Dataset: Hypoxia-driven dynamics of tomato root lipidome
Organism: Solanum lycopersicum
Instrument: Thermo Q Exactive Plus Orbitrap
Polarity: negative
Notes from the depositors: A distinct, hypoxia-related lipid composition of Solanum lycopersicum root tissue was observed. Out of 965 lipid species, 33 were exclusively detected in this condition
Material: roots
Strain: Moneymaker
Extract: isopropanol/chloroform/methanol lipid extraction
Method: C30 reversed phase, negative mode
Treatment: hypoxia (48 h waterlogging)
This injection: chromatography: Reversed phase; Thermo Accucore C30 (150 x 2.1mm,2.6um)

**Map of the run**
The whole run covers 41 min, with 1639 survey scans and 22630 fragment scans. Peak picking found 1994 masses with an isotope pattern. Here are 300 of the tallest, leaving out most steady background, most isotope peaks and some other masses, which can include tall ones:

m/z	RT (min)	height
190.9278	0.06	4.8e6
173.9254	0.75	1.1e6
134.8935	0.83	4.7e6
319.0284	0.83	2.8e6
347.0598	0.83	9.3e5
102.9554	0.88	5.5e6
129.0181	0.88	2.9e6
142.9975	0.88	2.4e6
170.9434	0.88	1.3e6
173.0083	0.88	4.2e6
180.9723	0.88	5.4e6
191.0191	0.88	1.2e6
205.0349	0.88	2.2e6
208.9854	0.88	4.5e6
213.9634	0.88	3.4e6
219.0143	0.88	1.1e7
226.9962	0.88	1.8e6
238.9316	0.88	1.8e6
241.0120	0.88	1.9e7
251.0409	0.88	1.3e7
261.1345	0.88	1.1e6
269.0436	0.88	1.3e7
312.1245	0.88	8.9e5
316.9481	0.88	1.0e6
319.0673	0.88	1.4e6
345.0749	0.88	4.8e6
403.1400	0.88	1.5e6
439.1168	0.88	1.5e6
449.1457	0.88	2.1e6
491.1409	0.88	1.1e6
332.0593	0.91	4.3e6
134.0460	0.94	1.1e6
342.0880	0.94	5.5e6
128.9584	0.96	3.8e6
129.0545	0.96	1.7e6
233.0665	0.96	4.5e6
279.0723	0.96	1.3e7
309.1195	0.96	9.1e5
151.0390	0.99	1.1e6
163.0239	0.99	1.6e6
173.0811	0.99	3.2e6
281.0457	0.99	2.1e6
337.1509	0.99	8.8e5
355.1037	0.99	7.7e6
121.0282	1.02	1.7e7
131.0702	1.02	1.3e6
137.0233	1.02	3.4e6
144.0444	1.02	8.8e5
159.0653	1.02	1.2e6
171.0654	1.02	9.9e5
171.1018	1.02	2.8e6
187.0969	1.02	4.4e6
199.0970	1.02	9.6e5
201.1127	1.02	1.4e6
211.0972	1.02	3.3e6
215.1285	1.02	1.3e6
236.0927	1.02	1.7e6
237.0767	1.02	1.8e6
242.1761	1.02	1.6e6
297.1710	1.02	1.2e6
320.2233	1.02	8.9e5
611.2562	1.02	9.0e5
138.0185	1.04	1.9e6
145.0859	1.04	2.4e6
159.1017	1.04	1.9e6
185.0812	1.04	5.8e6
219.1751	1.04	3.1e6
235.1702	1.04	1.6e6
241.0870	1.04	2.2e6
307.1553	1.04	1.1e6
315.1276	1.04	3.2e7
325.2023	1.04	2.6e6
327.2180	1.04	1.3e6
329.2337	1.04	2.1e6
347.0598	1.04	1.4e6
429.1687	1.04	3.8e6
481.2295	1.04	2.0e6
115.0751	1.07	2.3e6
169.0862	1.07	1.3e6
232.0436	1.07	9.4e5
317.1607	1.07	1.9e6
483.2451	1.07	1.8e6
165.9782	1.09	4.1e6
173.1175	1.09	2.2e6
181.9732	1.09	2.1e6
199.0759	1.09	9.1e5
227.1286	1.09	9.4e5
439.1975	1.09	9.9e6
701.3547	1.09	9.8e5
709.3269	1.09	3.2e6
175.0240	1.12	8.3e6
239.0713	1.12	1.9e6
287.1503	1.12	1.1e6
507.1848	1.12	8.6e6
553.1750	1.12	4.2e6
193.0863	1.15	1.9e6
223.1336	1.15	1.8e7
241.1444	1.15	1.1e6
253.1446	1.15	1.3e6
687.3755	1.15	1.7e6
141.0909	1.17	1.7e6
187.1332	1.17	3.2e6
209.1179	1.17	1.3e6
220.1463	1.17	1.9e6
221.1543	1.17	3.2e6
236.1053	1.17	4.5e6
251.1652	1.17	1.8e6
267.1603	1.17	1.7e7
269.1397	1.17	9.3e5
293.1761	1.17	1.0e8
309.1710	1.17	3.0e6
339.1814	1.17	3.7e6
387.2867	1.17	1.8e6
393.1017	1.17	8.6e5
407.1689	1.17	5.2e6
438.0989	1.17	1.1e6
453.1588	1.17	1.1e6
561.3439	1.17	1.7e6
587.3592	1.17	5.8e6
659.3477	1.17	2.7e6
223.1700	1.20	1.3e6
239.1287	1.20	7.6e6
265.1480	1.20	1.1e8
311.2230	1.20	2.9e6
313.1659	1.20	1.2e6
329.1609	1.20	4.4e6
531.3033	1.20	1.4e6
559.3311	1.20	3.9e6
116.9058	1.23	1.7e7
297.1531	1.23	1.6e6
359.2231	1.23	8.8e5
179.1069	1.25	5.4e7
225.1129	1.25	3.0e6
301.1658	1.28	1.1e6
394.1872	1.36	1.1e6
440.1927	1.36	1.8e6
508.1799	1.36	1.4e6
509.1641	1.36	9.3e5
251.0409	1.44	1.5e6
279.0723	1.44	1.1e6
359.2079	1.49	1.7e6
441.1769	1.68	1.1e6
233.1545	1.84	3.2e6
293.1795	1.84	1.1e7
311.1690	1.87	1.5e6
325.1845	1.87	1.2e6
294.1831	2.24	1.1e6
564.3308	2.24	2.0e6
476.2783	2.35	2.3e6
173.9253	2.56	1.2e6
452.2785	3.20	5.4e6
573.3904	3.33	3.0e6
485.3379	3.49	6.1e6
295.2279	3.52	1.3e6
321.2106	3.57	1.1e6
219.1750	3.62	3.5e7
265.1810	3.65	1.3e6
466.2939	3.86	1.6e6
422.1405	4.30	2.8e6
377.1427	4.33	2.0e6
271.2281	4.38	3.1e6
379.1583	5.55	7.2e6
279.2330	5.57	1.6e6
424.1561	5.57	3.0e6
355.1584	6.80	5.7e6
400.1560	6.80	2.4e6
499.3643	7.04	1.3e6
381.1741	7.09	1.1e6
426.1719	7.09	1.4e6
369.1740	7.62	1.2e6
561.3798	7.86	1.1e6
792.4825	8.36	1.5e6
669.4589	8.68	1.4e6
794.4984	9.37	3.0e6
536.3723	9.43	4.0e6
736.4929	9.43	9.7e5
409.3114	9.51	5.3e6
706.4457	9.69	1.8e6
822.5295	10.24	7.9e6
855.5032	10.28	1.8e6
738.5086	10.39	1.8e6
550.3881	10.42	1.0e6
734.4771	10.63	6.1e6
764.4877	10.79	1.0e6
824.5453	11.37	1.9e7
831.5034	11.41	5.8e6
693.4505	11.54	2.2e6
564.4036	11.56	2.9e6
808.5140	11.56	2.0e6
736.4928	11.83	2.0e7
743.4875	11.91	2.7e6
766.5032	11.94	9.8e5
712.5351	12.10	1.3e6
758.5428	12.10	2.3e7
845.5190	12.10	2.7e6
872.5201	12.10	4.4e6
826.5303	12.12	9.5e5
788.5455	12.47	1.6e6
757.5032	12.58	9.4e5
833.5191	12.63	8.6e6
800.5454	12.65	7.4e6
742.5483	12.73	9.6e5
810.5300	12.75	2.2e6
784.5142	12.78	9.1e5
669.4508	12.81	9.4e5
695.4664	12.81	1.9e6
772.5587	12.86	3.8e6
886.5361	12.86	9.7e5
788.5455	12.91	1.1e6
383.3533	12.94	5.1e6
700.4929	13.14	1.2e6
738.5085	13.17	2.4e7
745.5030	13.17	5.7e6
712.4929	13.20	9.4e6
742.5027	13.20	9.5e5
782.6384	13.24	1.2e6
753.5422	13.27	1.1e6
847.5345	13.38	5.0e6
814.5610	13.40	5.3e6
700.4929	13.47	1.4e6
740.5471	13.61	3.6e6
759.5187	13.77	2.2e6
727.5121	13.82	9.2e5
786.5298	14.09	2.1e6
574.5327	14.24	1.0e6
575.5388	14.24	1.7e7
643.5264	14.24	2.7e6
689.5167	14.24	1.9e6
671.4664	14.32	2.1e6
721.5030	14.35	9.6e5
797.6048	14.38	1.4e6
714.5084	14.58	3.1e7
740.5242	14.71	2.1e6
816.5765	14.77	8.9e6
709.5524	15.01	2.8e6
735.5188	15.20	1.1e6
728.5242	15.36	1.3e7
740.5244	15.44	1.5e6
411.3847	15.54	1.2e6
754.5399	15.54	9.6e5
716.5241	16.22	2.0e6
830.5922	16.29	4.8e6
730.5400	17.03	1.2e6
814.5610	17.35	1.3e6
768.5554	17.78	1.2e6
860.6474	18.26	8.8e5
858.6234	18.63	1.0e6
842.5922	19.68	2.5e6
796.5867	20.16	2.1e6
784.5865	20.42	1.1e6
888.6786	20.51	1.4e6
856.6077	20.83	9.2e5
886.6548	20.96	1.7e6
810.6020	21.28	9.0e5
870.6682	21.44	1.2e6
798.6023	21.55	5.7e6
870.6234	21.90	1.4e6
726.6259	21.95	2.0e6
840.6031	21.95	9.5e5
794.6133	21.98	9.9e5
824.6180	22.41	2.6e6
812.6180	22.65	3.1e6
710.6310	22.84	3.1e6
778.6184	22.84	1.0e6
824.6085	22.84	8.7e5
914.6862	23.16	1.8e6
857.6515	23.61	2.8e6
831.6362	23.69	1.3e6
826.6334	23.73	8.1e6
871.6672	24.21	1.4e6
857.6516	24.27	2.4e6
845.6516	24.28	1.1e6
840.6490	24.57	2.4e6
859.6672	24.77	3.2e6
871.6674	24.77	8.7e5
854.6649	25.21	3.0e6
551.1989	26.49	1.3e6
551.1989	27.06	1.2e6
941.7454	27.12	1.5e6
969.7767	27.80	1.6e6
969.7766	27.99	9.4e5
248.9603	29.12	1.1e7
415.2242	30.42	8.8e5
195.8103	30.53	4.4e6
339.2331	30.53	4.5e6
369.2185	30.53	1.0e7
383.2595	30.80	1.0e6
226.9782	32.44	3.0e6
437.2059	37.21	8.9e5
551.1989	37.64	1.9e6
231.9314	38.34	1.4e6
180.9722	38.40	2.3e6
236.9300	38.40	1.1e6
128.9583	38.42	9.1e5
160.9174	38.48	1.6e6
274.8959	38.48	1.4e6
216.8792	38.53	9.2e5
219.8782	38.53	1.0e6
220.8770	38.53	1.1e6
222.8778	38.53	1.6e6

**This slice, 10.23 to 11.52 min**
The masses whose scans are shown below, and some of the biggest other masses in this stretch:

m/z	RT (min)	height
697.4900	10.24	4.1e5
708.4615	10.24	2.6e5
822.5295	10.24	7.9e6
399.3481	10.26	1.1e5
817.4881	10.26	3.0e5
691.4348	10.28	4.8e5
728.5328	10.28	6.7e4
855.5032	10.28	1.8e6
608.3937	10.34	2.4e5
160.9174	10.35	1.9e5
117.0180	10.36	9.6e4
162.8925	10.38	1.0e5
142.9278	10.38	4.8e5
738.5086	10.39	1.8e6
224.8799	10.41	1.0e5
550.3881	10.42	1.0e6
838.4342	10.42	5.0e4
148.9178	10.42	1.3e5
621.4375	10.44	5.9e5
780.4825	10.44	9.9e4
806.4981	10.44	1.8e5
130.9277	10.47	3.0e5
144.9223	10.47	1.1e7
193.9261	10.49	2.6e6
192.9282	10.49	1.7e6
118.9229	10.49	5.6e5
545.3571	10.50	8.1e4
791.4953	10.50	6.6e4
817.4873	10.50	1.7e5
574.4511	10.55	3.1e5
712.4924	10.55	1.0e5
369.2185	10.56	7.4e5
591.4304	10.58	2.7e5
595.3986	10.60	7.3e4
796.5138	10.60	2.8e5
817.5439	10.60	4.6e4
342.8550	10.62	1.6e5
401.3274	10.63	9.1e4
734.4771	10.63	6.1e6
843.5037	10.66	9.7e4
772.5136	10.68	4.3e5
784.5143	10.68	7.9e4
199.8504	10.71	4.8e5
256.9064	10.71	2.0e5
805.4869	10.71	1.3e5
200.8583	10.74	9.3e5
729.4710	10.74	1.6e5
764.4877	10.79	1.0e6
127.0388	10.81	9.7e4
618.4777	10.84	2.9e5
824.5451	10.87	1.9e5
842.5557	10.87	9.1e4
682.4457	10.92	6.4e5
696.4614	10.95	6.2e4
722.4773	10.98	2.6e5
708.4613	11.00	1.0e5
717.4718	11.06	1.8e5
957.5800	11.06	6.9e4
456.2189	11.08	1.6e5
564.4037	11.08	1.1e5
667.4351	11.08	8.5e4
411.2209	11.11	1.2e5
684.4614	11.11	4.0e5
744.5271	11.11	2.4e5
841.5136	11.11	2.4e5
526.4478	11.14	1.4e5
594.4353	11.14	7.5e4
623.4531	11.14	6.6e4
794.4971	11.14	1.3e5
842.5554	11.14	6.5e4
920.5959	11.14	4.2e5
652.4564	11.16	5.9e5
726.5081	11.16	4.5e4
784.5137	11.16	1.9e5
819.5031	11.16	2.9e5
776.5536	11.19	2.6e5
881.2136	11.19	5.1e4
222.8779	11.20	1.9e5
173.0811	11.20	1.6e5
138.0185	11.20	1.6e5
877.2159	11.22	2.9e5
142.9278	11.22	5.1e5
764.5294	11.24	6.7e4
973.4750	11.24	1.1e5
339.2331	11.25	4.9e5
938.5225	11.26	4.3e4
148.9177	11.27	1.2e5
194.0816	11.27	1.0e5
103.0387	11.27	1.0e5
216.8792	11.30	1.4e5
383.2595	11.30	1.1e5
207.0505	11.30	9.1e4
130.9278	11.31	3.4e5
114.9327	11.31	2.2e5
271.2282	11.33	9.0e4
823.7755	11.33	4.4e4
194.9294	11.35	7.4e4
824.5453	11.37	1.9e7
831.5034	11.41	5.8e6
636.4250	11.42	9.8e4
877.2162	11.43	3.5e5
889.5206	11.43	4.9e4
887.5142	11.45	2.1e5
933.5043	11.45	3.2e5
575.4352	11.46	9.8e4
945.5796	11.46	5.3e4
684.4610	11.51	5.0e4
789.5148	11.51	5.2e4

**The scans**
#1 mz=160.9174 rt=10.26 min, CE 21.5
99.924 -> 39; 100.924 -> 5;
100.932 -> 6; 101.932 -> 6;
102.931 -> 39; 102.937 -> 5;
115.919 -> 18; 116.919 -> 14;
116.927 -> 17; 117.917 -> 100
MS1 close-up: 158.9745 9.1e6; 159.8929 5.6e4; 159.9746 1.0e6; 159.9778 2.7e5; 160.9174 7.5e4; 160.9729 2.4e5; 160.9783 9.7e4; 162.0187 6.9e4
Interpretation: Likely inorganic or metal-containing ion. The spectrum may be mixed.

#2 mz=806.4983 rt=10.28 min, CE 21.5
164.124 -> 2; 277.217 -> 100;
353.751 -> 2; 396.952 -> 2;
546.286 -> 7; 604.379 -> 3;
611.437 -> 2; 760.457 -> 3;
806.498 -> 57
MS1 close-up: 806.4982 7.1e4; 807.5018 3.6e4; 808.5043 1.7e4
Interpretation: Probably PS 38:6, C44H74NO10P, as [M-H]-.
Peaks: 806.498 C44H73NO10P- (precursor); 277.217 C18H29O2-

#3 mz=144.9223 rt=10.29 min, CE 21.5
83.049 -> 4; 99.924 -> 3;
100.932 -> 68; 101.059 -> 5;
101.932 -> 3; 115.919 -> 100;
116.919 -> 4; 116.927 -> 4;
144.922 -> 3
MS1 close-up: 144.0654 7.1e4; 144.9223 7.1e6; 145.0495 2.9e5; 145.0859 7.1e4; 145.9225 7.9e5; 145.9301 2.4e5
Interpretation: Likely inorganic or metal-containing ion.

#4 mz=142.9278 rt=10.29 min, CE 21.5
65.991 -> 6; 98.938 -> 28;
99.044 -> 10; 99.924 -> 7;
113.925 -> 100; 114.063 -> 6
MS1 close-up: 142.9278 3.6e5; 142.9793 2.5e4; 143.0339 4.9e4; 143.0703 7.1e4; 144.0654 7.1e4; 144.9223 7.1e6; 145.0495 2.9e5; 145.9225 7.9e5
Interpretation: Likely inorganic or metal-containing ion.

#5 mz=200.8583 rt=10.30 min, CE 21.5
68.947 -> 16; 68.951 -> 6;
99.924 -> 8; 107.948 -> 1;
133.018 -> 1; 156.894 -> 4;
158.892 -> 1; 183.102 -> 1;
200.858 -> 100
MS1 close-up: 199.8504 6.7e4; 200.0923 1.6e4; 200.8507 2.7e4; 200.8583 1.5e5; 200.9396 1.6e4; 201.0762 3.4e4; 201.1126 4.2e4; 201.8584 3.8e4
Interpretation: Likely inorganic or metal-containing ion.

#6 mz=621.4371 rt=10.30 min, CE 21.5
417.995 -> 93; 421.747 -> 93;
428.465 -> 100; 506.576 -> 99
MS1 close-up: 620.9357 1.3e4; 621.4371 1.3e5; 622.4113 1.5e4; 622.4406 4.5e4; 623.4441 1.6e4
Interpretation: Ion formula probably C36H61O8-. Some main peaks are unassigned, so the spectrum may be mixed.

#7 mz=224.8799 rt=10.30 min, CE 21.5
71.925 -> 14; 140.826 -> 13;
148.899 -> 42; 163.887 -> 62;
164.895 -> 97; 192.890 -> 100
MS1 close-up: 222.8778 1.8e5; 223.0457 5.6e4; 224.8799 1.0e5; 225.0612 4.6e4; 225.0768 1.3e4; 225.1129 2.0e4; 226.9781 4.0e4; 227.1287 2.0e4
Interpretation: Likely inorganic or metal-containing ion.

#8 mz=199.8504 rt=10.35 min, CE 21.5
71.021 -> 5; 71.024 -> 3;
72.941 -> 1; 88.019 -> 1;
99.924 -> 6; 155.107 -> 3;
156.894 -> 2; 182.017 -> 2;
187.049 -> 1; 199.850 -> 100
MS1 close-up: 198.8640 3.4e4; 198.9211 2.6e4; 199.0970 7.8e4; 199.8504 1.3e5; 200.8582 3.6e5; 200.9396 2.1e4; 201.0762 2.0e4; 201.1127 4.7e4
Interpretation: Likely inorganic or metal-containing ion. A better scan would help confirm this.

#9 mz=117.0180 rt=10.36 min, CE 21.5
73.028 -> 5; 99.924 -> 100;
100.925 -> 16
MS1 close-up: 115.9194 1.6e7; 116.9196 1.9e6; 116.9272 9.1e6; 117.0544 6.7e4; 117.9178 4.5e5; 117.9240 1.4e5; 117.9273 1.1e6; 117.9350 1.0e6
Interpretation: Likely inorganic or metal-containing ion. The spectrum may be mixed.

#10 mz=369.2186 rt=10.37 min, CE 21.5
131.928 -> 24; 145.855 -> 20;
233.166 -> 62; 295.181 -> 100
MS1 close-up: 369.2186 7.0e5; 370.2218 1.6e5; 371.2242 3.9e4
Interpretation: Ion formula probably C22H29N2O3-.
Peaks: 295.181 C19H23N2O- loss of C3H6O2; 233.166 C14H21N2O- loss of C8H8O2

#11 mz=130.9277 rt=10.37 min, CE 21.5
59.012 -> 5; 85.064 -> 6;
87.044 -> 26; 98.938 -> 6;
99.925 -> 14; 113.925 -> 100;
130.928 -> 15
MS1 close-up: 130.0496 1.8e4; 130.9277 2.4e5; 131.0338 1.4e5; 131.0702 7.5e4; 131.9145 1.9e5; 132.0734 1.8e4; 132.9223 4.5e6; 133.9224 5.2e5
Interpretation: Likely inorganic or metal-containing ion.

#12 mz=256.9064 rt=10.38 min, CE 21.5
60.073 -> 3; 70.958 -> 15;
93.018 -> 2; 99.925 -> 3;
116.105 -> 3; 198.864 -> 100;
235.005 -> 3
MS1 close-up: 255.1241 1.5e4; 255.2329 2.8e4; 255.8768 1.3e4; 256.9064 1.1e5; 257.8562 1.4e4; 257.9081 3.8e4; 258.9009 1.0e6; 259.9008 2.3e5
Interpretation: Likely inorganic or metal-containing ion.

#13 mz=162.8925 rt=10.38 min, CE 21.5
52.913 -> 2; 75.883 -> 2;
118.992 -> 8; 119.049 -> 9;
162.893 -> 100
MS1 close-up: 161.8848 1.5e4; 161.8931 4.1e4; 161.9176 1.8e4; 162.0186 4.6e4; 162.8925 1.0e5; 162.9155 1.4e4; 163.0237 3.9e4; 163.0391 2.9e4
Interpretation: Likely inorganic or metal-containing ion. A better scan would help confirm this.

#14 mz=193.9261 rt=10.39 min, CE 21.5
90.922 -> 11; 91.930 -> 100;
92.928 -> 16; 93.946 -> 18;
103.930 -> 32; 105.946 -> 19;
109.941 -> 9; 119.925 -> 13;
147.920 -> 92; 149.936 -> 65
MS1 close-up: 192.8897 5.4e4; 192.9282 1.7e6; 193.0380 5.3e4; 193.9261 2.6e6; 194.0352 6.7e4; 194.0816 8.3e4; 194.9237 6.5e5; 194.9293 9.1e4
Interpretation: Likely inorganic or metal-containing ion.

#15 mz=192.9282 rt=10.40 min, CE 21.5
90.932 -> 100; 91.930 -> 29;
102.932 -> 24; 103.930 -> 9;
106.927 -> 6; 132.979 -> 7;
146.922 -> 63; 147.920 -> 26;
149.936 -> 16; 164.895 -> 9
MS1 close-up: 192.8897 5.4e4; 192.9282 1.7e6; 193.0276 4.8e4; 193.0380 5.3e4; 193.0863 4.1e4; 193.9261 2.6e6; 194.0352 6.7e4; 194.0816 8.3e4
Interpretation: Likely inorganic or metal-containing ion.

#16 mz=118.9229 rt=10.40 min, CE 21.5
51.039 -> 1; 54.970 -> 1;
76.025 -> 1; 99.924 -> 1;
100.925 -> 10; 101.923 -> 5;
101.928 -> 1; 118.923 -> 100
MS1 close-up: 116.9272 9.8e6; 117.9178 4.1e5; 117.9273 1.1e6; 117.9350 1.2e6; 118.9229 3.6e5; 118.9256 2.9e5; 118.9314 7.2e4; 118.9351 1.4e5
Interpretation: Likely inorganic or metal-containing ion. The spectrum may be mixed.

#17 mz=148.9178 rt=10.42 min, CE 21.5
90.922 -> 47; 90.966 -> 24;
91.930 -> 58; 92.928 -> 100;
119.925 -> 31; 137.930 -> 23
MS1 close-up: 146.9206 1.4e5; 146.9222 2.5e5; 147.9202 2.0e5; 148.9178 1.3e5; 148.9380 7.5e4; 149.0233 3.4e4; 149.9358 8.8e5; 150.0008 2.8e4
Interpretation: Likely inorganic or metal-containing ion.

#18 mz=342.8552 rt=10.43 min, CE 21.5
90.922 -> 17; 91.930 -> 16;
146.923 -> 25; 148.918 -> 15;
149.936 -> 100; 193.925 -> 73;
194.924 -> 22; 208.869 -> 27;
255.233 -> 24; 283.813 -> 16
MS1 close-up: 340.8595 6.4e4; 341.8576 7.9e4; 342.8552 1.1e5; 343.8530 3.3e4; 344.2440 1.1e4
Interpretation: Likely inorganic or metal-containing ion.

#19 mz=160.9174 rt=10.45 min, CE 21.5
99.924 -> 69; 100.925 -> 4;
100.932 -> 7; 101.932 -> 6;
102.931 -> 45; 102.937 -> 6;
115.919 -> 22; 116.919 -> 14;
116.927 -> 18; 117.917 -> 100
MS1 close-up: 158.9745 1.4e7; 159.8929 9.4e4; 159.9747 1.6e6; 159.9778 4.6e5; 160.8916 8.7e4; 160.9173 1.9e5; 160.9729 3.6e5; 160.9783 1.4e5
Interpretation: Likely inorganic or metal-containing ion. The spectrum may be mixed.

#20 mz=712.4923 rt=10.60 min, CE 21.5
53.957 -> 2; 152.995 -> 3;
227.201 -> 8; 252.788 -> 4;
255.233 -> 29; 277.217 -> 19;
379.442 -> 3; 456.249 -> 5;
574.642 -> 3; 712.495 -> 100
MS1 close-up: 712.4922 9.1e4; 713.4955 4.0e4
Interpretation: Likely formula C39H72NO8P ([M-H]-, ion C39H71NO8P-). Likely class: Glycerophospholipids.
Peaks: 712.495 C39H71NO8P- (precursor); 277.217 C18H29O2-; 255.233 C16H31O2-; 227.201 C14H27O2-

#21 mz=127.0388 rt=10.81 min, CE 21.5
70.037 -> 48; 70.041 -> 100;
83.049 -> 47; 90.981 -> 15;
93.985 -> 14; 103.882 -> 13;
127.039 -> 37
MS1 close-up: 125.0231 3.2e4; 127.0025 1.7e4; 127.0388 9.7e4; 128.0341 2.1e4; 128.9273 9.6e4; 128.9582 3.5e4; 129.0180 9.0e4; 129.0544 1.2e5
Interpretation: Neutral losses: CO2 to 83.049. No confident formula. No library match.

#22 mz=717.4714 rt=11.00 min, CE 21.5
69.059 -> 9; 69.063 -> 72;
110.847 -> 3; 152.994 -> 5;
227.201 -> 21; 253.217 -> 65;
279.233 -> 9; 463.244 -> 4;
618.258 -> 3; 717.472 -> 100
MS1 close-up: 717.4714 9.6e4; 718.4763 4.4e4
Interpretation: Ion formula C38H70O10P-; adduct and structure open. Likely class: Glycerophospholipids.
Peaks: 717.472 C38H70O10P- (precursor); 279.233 C18H31O2-; 253.217 C16H29O2-; 227.201 C14H27O2-

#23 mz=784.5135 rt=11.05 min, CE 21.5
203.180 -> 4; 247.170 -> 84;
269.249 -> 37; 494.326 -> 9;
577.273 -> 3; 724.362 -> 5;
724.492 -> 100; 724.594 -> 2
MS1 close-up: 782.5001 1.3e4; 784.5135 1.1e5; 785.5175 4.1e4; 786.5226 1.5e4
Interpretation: Lipid: PC 16:4_17:0 (C41H74NO8P, [M+HCOO]-).
Peaks: 724.492 C40H71NO8P- loss of C2H4O2; 494.326 C24H49NO7P-; 269.249 C17H33O2-; 247.170 C16H23O2-; 203.180 C15H23-

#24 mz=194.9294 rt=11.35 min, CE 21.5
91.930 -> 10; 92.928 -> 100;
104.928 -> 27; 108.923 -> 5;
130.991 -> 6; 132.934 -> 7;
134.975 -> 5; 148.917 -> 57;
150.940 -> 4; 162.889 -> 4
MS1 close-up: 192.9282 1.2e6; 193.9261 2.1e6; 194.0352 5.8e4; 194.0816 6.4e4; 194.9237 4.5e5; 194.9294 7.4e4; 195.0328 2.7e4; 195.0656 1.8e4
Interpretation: Likely inorganic or metal-containing ion. The spectrum may be mixed.

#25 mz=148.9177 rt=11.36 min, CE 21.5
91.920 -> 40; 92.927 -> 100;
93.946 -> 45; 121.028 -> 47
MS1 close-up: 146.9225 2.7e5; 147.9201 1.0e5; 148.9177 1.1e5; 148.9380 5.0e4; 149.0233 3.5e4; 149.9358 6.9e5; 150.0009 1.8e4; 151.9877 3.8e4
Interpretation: Likely inorganic or metal-containing ion.

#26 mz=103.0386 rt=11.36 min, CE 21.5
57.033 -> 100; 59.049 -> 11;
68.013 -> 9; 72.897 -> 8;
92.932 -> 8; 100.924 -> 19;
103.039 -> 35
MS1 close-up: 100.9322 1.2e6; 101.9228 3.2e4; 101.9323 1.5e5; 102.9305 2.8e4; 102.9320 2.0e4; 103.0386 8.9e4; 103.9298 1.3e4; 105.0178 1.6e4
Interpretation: Neutral losses: CO2 to 59.049, CH2O2 to 57.033. No confident formula. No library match.

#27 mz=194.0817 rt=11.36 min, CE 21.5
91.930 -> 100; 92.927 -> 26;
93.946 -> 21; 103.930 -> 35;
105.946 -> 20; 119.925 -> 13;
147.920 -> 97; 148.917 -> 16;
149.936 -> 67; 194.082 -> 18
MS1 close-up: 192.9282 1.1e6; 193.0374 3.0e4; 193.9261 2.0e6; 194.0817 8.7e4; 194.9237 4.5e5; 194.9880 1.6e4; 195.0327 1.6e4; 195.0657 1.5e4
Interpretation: Likely inorganic or metal-containing ion. The spectrum may be mixed.

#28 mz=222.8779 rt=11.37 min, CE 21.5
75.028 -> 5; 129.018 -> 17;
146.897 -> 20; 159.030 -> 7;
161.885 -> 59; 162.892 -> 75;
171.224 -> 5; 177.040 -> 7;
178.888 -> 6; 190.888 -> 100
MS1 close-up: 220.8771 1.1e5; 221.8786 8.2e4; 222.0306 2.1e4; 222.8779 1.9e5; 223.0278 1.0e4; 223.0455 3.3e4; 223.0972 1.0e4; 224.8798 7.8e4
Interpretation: Likely inorganic or metal-containing ion.

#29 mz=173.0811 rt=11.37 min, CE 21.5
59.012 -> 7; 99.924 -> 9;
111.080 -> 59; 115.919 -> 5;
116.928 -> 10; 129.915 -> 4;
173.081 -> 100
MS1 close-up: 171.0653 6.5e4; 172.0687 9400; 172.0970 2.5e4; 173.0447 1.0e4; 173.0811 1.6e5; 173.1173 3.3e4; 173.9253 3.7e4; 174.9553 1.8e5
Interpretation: Likely inorganic or metal-containing ion. A better scan would help confirm this.

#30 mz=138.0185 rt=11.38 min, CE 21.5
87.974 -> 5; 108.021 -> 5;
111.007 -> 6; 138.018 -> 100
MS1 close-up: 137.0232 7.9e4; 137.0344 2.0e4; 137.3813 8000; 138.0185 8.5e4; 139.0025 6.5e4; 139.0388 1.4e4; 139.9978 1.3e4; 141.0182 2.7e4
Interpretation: Likely inorganic or metal-containing ion. A better scan would help confirm this.

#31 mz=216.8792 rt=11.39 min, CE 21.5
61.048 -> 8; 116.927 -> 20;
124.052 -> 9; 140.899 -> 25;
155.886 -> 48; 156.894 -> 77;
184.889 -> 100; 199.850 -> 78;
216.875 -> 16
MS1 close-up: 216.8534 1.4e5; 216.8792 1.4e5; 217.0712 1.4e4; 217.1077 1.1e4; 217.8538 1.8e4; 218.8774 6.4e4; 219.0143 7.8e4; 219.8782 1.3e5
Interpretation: Likely inorganic or metal-containing ion. The spectrum may be mixed.

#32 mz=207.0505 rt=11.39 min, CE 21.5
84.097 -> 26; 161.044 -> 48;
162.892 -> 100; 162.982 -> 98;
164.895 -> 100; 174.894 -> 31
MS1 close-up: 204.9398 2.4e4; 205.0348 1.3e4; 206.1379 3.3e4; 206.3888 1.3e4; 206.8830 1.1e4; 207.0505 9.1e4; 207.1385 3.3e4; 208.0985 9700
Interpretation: Likely inorganic or metal-containing ion.

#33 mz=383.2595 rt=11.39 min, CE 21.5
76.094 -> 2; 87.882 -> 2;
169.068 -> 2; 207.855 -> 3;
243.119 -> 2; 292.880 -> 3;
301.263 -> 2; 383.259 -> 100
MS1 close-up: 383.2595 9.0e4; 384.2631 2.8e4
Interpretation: Ion formula probably C25H35O3-. A better scan would help confirm this.

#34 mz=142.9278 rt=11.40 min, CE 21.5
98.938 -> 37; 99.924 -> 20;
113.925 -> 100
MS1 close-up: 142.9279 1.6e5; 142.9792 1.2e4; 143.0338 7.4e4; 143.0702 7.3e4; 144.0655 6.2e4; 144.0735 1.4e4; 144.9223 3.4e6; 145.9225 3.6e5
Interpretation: Likely inorganic or metal-containing ion. The spectrum may be mixed.

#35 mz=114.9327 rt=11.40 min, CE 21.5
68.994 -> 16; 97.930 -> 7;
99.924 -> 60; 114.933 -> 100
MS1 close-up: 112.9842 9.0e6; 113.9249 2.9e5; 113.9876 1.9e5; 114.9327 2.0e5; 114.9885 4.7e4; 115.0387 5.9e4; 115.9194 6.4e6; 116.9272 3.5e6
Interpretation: Likely inorganic or metal-containing ion. A better scan would help confirm this.

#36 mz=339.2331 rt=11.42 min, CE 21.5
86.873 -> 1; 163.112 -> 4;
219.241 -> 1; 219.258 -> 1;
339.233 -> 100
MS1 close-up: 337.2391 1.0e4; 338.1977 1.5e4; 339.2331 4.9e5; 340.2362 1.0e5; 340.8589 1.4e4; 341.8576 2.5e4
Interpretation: Ion formula probably C23H31O2-.

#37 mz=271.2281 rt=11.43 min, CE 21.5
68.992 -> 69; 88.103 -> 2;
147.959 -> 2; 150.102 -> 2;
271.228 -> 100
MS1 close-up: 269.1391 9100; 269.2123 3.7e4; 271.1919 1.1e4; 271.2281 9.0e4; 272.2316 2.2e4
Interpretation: Ion formula probably C16H31O3-.

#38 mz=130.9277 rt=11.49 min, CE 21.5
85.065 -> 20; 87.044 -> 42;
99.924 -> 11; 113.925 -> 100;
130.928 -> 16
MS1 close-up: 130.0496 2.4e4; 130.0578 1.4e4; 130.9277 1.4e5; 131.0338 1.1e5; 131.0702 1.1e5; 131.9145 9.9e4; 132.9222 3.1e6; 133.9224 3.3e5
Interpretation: Likely inorganic or metal-containing ion. The spectrum may be mixed.

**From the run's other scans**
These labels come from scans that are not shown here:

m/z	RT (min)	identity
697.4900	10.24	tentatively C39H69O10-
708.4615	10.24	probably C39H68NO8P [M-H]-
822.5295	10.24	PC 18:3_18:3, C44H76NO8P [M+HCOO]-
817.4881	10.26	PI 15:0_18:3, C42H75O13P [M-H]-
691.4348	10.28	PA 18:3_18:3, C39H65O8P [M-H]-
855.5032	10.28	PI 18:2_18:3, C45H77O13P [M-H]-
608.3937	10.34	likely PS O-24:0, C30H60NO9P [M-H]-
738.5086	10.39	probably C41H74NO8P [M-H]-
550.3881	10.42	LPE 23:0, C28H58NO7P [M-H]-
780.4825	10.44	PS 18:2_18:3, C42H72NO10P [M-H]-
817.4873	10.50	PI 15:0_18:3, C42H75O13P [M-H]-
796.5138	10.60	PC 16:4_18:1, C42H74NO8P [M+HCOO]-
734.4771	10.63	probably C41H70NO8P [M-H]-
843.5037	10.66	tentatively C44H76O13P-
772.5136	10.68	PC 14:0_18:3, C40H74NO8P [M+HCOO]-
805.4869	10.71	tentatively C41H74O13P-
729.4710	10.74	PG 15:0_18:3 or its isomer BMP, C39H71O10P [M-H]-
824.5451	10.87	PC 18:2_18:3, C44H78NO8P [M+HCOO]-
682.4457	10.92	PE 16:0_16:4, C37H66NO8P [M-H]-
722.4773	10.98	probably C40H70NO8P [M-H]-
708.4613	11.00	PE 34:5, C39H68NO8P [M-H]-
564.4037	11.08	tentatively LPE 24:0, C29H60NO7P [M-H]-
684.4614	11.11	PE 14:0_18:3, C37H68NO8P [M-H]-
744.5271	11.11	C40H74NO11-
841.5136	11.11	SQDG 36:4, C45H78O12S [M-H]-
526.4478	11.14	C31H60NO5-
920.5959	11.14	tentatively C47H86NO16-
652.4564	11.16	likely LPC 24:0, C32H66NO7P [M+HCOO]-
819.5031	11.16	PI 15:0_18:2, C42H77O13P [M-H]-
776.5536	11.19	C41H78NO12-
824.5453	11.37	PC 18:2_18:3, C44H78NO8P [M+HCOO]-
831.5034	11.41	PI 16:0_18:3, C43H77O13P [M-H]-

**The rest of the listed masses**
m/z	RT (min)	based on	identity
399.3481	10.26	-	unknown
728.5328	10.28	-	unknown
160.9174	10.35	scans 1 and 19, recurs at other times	probably an inorganic or metal-containing ion (perhaps background, or a peak's tail)
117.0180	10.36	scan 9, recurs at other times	probably an inorganic or metal-containing ion (perhaps background, or a peak's tail)
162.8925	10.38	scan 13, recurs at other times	probably an inorganic or metal-containing ion (perhaps background, or a peak's tail)
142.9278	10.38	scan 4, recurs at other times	probably an inorganic or metal-containing ion (perhaps background, or a peak's tail)
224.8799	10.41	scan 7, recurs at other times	probably an inorganic or metal-containing ion (perhaps background, or a peak's tail)
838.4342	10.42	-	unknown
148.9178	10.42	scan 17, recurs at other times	probably an inorganic or metal-containing ion (perhaps background, or a peak's tail)
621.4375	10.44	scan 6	tentatively C36H61O8- (the spectrum may be mixed)
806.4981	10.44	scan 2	likely PS 38:6, C44H74NO10P [M-H]-
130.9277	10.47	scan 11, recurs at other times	probably an inorganic or metal-containing ion (perhaps background, or a peak's tail)
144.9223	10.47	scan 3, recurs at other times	probably an inorganic or metal-containing ion (perhaps background, or a peak's tail)
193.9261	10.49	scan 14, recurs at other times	probably an inorganic or metal-containing ion (perhaps background, or a peak's tail)
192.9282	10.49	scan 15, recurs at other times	probably an inorganic or metal-containing ion (perhaps background, or a peak's tail)
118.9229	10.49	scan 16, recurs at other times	probably an inorganic or metal-containing ion (perhaps background, or a peak's tail)
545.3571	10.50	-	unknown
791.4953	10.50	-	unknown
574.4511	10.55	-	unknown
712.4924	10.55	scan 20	probably C39H72NO8P [M-H]-
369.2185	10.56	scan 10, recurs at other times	tentatively C22H29N2O3- (perhaps background, or a peak's tail)
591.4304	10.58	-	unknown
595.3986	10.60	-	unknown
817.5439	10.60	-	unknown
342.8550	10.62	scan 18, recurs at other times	probably an inorganic or metal-containing ion (perhaps background, or a peak's tail)
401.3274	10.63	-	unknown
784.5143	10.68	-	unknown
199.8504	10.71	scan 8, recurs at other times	probably an inorganic or metal-containing ion (perhaps background, or a peak's tail)
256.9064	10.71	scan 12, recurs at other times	probably an inorganic or metal-containing ion (perhaps background, or a peak's tail)
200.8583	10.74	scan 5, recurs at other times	probably an inorganic or metal-containing ion (perhaps background, or a peak's tail)
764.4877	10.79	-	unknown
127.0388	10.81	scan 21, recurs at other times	unknown (perhaps background, or a peak's tail)
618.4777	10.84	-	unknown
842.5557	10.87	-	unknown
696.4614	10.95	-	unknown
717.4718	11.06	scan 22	C38H70O10P-
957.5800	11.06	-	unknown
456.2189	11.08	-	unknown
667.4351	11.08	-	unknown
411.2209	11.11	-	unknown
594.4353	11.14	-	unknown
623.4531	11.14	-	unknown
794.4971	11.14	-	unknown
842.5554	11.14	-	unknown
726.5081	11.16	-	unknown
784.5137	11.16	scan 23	PC 16:4_17:0, C41H74NO8P [M+HCOO]-
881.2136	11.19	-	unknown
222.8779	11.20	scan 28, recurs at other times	probably an inorganic or metal-containing ion (perhaps background, or a peak's tail)
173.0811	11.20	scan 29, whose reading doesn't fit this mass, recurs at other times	unknown (perhaps background, or a peak's tail)
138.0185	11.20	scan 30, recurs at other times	probably an inorganic or metal-containing ion (perhaps background, or a peak's tail)
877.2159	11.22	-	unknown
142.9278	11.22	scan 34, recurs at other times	probably an inorganic or metal-containing ion (perhaps background, or a peak's tail)
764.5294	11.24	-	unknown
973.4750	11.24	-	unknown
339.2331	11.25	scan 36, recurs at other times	tentatively C23H31O2- (perhaps background, or a peak's tail)
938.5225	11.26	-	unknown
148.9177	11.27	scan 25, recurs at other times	probably an inorganic or metal-containing ion (perhaps background, or a peak's tail)
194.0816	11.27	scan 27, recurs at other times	probably an inorganic or metal-containing ion (perhaps background, or a peak's tail)
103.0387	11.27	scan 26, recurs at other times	unknown (perhaps background, or a peak's tail)
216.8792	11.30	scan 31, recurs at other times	probably an inorganic or metal-containing ion (perhaps background, or a peak's tail)
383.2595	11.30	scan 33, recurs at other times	tentatively C25H35O3- (perhaps background, or a peak's tail)
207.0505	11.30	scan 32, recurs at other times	probably an inorganic or metal-containing ion (perhaps background, or a peak's tail)
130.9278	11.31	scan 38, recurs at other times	probably an inorganic or metal-containing ion (perhaps background, or a peak's tail)
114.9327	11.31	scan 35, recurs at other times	probably an inorganic or metal-containing ion (perhaps background, or a peak's tail)
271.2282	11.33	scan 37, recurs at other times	tentatively C16H31O3- (perhaps background, or a peak's tail)
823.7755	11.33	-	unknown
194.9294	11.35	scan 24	probably an inorganic or metal-containing ion
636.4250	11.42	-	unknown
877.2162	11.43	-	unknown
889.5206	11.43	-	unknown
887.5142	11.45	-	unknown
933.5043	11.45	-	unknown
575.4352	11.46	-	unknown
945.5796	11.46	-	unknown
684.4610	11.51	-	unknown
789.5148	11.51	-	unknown